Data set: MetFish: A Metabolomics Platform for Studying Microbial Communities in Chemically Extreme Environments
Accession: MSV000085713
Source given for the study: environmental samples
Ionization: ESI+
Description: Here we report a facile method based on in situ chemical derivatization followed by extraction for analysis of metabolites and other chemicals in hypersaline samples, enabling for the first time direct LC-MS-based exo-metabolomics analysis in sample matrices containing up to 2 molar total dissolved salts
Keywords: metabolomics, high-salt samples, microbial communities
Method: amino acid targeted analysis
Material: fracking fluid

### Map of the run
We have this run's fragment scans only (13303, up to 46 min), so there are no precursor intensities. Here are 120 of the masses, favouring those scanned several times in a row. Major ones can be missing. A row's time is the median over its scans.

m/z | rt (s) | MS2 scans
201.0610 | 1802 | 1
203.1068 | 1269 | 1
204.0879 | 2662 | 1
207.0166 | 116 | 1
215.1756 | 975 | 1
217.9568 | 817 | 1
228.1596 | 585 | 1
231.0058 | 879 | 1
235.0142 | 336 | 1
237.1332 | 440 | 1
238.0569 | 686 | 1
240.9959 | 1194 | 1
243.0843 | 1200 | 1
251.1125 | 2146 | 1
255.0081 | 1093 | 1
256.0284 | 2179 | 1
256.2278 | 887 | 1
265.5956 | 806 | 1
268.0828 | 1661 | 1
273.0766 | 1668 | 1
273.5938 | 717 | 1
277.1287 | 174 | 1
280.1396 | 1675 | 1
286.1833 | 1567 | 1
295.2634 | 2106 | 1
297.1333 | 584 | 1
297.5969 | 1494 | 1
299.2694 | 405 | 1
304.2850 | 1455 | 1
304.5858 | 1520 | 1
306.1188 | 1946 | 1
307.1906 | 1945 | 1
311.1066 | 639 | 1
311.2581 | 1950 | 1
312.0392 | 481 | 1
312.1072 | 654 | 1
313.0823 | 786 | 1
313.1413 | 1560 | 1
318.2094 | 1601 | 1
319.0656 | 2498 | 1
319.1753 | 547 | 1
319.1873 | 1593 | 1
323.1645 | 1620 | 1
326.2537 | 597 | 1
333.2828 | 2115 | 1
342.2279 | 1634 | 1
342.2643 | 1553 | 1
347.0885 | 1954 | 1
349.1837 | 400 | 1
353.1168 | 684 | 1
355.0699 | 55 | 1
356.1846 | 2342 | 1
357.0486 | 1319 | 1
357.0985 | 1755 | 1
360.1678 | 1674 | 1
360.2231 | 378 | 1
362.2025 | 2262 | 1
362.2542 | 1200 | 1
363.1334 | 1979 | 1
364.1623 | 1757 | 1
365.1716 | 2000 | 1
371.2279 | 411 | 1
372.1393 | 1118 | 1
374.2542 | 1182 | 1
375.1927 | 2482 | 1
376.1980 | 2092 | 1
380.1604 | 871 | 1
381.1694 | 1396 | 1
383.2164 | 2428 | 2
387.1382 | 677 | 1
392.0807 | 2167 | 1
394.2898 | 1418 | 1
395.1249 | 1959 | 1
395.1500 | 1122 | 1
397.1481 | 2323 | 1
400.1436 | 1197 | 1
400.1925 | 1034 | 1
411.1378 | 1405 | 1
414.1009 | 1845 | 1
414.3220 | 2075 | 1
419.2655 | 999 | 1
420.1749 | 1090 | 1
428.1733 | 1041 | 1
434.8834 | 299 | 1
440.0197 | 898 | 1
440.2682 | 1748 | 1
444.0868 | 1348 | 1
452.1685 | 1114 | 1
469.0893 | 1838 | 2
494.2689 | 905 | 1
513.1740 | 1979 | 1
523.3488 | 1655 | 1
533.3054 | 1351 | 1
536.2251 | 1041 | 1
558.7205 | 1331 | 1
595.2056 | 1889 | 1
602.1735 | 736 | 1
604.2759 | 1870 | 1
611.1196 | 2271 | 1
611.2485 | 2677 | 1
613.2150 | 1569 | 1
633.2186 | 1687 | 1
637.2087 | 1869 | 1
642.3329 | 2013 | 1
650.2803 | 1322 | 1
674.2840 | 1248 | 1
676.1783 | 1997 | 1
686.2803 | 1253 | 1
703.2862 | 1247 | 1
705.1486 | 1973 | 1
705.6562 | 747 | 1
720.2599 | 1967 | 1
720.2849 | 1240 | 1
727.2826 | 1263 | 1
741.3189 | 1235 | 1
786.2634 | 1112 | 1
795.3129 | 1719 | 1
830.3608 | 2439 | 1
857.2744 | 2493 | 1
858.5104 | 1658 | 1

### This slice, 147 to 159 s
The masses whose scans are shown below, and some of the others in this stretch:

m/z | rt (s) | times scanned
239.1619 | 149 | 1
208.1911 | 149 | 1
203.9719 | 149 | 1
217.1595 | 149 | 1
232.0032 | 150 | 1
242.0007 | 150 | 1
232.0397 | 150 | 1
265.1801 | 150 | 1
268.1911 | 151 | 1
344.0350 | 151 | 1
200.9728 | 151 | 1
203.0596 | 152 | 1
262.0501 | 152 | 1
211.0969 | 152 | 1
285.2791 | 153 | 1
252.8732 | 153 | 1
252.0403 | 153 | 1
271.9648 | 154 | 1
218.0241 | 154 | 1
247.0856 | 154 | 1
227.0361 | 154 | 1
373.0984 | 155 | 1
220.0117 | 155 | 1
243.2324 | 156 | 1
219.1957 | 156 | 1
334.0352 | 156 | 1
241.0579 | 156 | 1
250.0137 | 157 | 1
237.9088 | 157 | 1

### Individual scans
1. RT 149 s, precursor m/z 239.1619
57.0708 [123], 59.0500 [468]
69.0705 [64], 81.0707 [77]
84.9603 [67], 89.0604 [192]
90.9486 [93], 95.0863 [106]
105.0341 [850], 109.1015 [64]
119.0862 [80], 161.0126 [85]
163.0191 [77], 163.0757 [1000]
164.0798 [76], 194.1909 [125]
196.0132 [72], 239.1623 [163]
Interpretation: Best ion formula, uncertain: C12H24NaO3+. The call may need more than this one scan.

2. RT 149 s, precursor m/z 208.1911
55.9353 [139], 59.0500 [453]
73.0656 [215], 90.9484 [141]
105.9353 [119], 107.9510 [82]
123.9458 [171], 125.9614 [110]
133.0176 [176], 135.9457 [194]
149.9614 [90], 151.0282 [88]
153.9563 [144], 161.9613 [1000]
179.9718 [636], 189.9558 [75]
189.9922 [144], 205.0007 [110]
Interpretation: Likely formula C10H22O3 ([M+NH4]+, ion C10H26NO3+). Some main peaks are unassigned, so the spectrum may be mixed.

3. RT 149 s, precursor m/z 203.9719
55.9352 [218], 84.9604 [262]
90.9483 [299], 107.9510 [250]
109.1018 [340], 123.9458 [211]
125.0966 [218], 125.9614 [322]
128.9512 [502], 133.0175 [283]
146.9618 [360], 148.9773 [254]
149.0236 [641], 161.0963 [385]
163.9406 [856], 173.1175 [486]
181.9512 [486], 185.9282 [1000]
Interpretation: Reads as iron adduct ion (FeC5H8O5+).

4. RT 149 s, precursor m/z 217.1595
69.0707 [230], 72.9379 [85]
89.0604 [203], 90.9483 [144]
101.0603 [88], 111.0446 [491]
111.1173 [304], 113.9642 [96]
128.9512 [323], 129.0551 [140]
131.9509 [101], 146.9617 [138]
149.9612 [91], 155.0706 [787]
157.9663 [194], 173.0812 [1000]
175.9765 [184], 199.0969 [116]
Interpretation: Best ion formula, uncertain: C15H21O+. Some main peaks are unassigned, so the spectrum may be mixed.

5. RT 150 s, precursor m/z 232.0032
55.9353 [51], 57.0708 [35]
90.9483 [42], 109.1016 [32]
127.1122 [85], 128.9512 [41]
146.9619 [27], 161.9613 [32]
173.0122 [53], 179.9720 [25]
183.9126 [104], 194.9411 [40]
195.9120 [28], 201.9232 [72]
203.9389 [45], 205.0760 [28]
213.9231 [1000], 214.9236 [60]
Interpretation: Likely inorganic or metal-containing ion.

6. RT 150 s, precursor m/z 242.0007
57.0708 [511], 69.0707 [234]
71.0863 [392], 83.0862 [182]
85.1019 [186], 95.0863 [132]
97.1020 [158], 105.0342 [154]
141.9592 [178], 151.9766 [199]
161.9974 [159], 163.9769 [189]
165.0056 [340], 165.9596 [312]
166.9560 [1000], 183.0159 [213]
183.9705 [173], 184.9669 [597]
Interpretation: Not annotated.

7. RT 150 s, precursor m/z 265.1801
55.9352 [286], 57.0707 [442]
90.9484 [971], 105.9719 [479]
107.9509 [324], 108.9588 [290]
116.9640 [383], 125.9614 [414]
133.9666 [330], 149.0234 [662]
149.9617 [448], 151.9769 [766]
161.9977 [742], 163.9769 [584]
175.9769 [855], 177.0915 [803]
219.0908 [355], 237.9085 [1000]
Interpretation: Best ion formula, uncertain: C16H25O3+. The call may need more than this one scan. Some main peaks are unassigned, so the spectrum may be mixed.

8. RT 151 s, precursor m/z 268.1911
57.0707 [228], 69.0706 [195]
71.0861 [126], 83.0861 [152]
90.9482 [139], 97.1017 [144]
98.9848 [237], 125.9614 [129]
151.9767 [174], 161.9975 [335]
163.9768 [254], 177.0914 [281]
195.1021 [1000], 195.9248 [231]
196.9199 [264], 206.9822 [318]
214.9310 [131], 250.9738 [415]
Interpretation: Likely formula C15H22O3 ([M+NH4]+, ion C15H26NO3+). Some main peaks are unassigned, so the spectrum may be mixed.

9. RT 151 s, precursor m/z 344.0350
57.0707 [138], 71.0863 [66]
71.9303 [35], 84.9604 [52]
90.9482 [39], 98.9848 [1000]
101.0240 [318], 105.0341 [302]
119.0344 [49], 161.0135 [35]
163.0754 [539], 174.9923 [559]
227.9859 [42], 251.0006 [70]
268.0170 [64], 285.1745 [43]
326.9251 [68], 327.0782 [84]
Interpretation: By mass alone: 101.0240 C4H5O3+, 71.0863 C5H11+, 57.0707 C4H9+.

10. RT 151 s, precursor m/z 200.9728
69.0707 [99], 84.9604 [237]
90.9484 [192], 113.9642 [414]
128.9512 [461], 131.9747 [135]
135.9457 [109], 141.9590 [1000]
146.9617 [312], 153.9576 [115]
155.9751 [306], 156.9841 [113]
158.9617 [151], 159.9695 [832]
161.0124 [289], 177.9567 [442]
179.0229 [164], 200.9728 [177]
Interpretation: Reads as iron adduct ion (FeC5H7NO4+).

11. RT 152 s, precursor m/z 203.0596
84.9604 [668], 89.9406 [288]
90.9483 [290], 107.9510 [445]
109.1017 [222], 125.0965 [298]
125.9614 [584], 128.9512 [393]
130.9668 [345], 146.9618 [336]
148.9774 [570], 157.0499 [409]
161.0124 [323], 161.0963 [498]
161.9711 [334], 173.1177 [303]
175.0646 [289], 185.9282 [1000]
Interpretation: Losses from the precursor: CO to 175.0646, C3H6 to 161.0124. By mass alone: 125.0965 C8H13O+.

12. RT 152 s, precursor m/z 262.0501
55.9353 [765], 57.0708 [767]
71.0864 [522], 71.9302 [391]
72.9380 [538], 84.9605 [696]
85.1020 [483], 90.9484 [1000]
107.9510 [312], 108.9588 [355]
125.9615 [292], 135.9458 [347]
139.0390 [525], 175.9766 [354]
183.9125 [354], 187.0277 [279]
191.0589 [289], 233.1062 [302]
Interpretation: Likely inorganic or metal-containing ion.

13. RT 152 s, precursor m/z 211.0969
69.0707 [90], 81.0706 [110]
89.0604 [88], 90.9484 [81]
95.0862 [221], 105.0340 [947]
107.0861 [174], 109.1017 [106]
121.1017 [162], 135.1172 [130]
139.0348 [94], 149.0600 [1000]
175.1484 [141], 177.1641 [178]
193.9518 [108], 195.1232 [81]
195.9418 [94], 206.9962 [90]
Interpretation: Composition C11H15O4+; not identified further.
Candidates for C11H14O4 [M+H]+, with the chance of each:
  2-(2-Hydroxyethoxy)ethyl benzoate, O=C(OCCOCCO)c1ccccc1: 0.37
  2-(methoxymethoxy)ethyl benzoate, COCOCCOC(=O)c1ccccc1: 0.05
  dimethyl non-2-en-4-ynedioate, COC(=O)C=CC#CCCCC(=O)OC: 0.04
  something else: 0.54
Peak assignments:
  m/z 149.0600 C9H9O2+ (loss of C2H6O2)
  m/z 121.1017 C9H13+ (loss of C2H2O4)
  m/z 109.1017 C8H13+ (loss of C3H2O4)
  m/z 107.0861 C8H11+ (loss of C3H4O4)
  m/z 105.0340 C7H5O+ (loss of C4H10O3)
  m/z 95.0862 C7H11+ (loss of C4H4O4)
  m/z 89.0604 C4H9O2+ (loss of C7H6O2)
  m/z 81.0706 C6H9+ (loss of C5H6O4)
  m/z 69.0707 C5H9+ (loss of C6H6O4)

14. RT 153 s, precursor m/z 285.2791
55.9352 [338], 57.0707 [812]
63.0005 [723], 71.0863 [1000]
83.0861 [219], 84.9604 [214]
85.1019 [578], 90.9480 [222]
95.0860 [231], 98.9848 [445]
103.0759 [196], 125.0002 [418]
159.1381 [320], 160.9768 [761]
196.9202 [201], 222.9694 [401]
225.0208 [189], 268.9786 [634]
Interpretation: Likely formula C18H36O2 ([M+H]+, ion C18H37O2+).

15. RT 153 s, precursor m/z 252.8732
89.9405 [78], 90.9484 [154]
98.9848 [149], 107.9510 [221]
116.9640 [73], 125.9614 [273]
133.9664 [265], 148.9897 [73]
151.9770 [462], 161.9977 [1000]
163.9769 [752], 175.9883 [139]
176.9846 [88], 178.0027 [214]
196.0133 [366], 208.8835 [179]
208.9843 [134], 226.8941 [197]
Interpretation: Likely inorganic or metal-containing ion.

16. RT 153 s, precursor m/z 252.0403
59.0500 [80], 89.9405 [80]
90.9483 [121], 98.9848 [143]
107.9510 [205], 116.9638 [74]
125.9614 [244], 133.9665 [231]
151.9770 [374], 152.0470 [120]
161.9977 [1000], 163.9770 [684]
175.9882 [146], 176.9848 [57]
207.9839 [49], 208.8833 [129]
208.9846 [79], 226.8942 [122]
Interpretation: Likely inorganic or metal-containing ion.

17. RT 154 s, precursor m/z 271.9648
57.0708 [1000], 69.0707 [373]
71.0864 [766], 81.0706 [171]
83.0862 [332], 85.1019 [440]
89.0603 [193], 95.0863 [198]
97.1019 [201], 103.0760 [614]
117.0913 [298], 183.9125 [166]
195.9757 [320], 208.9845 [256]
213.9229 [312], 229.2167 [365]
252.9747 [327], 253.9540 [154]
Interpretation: Losses from the precursor: H2O to 253.9540. By mass alone: 71.0864 C5H11+, 69.0707 C5H9+, 57.0708 C4H9+.

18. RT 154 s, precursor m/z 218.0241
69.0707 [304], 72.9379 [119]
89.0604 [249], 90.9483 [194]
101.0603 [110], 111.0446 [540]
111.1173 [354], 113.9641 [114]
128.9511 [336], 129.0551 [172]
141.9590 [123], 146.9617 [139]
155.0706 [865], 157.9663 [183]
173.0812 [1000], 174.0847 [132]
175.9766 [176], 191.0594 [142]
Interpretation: Losses from the precursor: C3H6 to 175.9766.

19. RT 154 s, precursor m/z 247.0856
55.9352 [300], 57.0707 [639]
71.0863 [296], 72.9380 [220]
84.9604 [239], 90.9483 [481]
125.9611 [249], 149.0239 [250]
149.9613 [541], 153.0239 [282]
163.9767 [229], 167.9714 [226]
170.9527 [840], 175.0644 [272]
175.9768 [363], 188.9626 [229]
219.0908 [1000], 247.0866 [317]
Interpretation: Reads as iron adduct ion (FeC7H19N4O2+).

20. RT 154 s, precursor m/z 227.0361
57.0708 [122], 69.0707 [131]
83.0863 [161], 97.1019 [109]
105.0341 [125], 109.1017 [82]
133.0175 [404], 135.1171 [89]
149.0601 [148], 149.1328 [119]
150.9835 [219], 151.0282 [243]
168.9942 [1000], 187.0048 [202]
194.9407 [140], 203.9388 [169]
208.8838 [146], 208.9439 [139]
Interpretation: By mass alone: 69.0707 C5H9+.

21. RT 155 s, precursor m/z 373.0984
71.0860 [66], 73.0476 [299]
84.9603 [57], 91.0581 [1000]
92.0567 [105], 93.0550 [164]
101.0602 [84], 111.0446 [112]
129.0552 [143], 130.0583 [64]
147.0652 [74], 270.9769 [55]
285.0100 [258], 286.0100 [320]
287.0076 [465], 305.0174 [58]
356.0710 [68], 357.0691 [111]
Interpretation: By mass alone: 129.0552 C6H9O3+, 111.0446 C6H7O2+, 101.0602 C5H9O2+, 93.0550 C3H9O3+, 71.0860 C5H11+.

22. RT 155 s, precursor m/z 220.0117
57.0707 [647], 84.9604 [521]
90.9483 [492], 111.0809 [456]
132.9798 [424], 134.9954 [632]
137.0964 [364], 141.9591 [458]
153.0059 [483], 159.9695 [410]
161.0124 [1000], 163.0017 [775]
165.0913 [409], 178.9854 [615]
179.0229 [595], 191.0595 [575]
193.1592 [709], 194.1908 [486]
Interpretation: Not annotated.

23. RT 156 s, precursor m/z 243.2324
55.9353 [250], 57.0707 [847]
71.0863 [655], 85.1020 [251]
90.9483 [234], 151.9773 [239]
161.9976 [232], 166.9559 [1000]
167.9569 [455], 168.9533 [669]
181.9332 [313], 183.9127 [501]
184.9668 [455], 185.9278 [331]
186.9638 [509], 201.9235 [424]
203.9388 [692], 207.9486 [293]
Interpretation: Likely formula C15H30O2 ([M+H]+, ion C15H31O2+). Some main peaks are unassigned, so the spectrum may be mixed.

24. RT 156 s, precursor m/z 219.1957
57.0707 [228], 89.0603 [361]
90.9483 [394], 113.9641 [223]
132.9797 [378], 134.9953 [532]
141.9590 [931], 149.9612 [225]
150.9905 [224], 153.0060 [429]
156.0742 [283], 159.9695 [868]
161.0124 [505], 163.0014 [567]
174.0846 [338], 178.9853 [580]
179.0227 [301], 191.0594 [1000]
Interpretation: Best ion formula, uncertain: C12H27O3+. Some main peaks are unassigned, so the spectrum may be mixed.

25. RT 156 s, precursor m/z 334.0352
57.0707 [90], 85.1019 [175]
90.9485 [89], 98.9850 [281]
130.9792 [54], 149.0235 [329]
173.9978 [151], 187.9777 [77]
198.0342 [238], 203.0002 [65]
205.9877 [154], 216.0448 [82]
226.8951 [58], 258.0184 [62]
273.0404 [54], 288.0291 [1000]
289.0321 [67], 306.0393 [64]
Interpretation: Likely metal adduct ion.

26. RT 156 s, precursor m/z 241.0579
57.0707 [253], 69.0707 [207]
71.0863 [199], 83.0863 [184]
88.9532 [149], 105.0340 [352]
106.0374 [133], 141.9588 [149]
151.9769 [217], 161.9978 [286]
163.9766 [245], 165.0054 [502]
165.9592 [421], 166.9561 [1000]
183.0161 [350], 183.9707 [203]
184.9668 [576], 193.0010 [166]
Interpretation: By mass alone: 57.0707 C4H9+.

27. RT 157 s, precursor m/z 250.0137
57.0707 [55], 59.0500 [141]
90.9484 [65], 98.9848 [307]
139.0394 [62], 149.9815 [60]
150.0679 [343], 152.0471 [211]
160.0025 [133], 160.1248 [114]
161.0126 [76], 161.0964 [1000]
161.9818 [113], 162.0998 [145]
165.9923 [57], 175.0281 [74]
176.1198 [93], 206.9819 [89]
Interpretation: By mass alone: 59.0500 C3H7O+.

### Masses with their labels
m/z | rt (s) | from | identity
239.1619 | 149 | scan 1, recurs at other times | tentatively C12H24NaO3+ (perhaps background, or a peak's tail)
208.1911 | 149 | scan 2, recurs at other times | probably C10H22O3 [M+NH4]+ (the spectrum may be mixed) (perhaps background, or a peak's tail)
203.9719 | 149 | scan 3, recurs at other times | probably an iron adduct ion (perhaps background, or a peak's tail)
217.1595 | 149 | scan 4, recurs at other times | tentatively C15H21O+ (the spectrum may be mixed) (perhaps background, or a peak's tail)
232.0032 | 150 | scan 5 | probably an inorganic or metal-containing ion
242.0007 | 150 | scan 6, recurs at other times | unknown (perhaps background, or a peak's tail)
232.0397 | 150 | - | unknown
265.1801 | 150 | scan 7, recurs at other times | tentatively C16H25O3+ (the spectrum may be mixed) (perhaps background, or a peak's tail)
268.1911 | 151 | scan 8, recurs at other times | probably C15H22O3 [M+NH4]+ (the spectrum may be mixed) (perhaps background, or a peak's tail)
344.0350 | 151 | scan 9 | unknown
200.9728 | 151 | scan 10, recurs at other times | probably an iron adduct ion (perhaps background, or a peak's tail)
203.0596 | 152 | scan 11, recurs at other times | unknown (perhaps background, or a peak's tail)
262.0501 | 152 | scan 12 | probably an inorganic or metal-containing ion
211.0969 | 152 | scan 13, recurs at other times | C11H15O4+ (perhaps background, or a peak's tail)
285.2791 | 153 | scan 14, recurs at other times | probably C18H36O2 [M+H]+ (perhaps background, or a peak's tail)
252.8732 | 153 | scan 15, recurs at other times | probably an inorganic or metal-containing ion (perhaps background, or a peak's tail)
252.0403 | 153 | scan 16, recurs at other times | probably an inorganic or metal-containing ion (perhaps background, or a peak's tail)
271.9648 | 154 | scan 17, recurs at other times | unknown (perhaps background, or a peak's tail)
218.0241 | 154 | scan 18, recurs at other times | unknown (perhaps background, or a peak's tail)
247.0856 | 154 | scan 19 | probably an iron adduct ion
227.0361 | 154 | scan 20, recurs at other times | unknown (perhaps background, or a peak's tail)
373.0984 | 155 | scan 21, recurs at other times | unknown (perhaps background, or a peak's tail)
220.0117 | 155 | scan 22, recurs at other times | unknown (perhaps background, or a peak's tail)
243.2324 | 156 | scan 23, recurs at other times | probably C15H30O2 [M+H]+ (the spectrum may be mixed) (perhaps background, or a peak's tail)
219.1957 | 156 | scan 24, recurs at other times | tentatively C12H27O3+ (the spectrum may be mixed) (perhaps background, or a peak's tail)
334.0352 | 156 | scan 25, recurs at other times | probably a metal adduct ion (perhaps background, or a peak's tail)
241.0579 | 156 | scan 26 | unknown
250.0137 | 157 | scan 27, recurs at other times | unknown (perhaps background, or a peak's tail)
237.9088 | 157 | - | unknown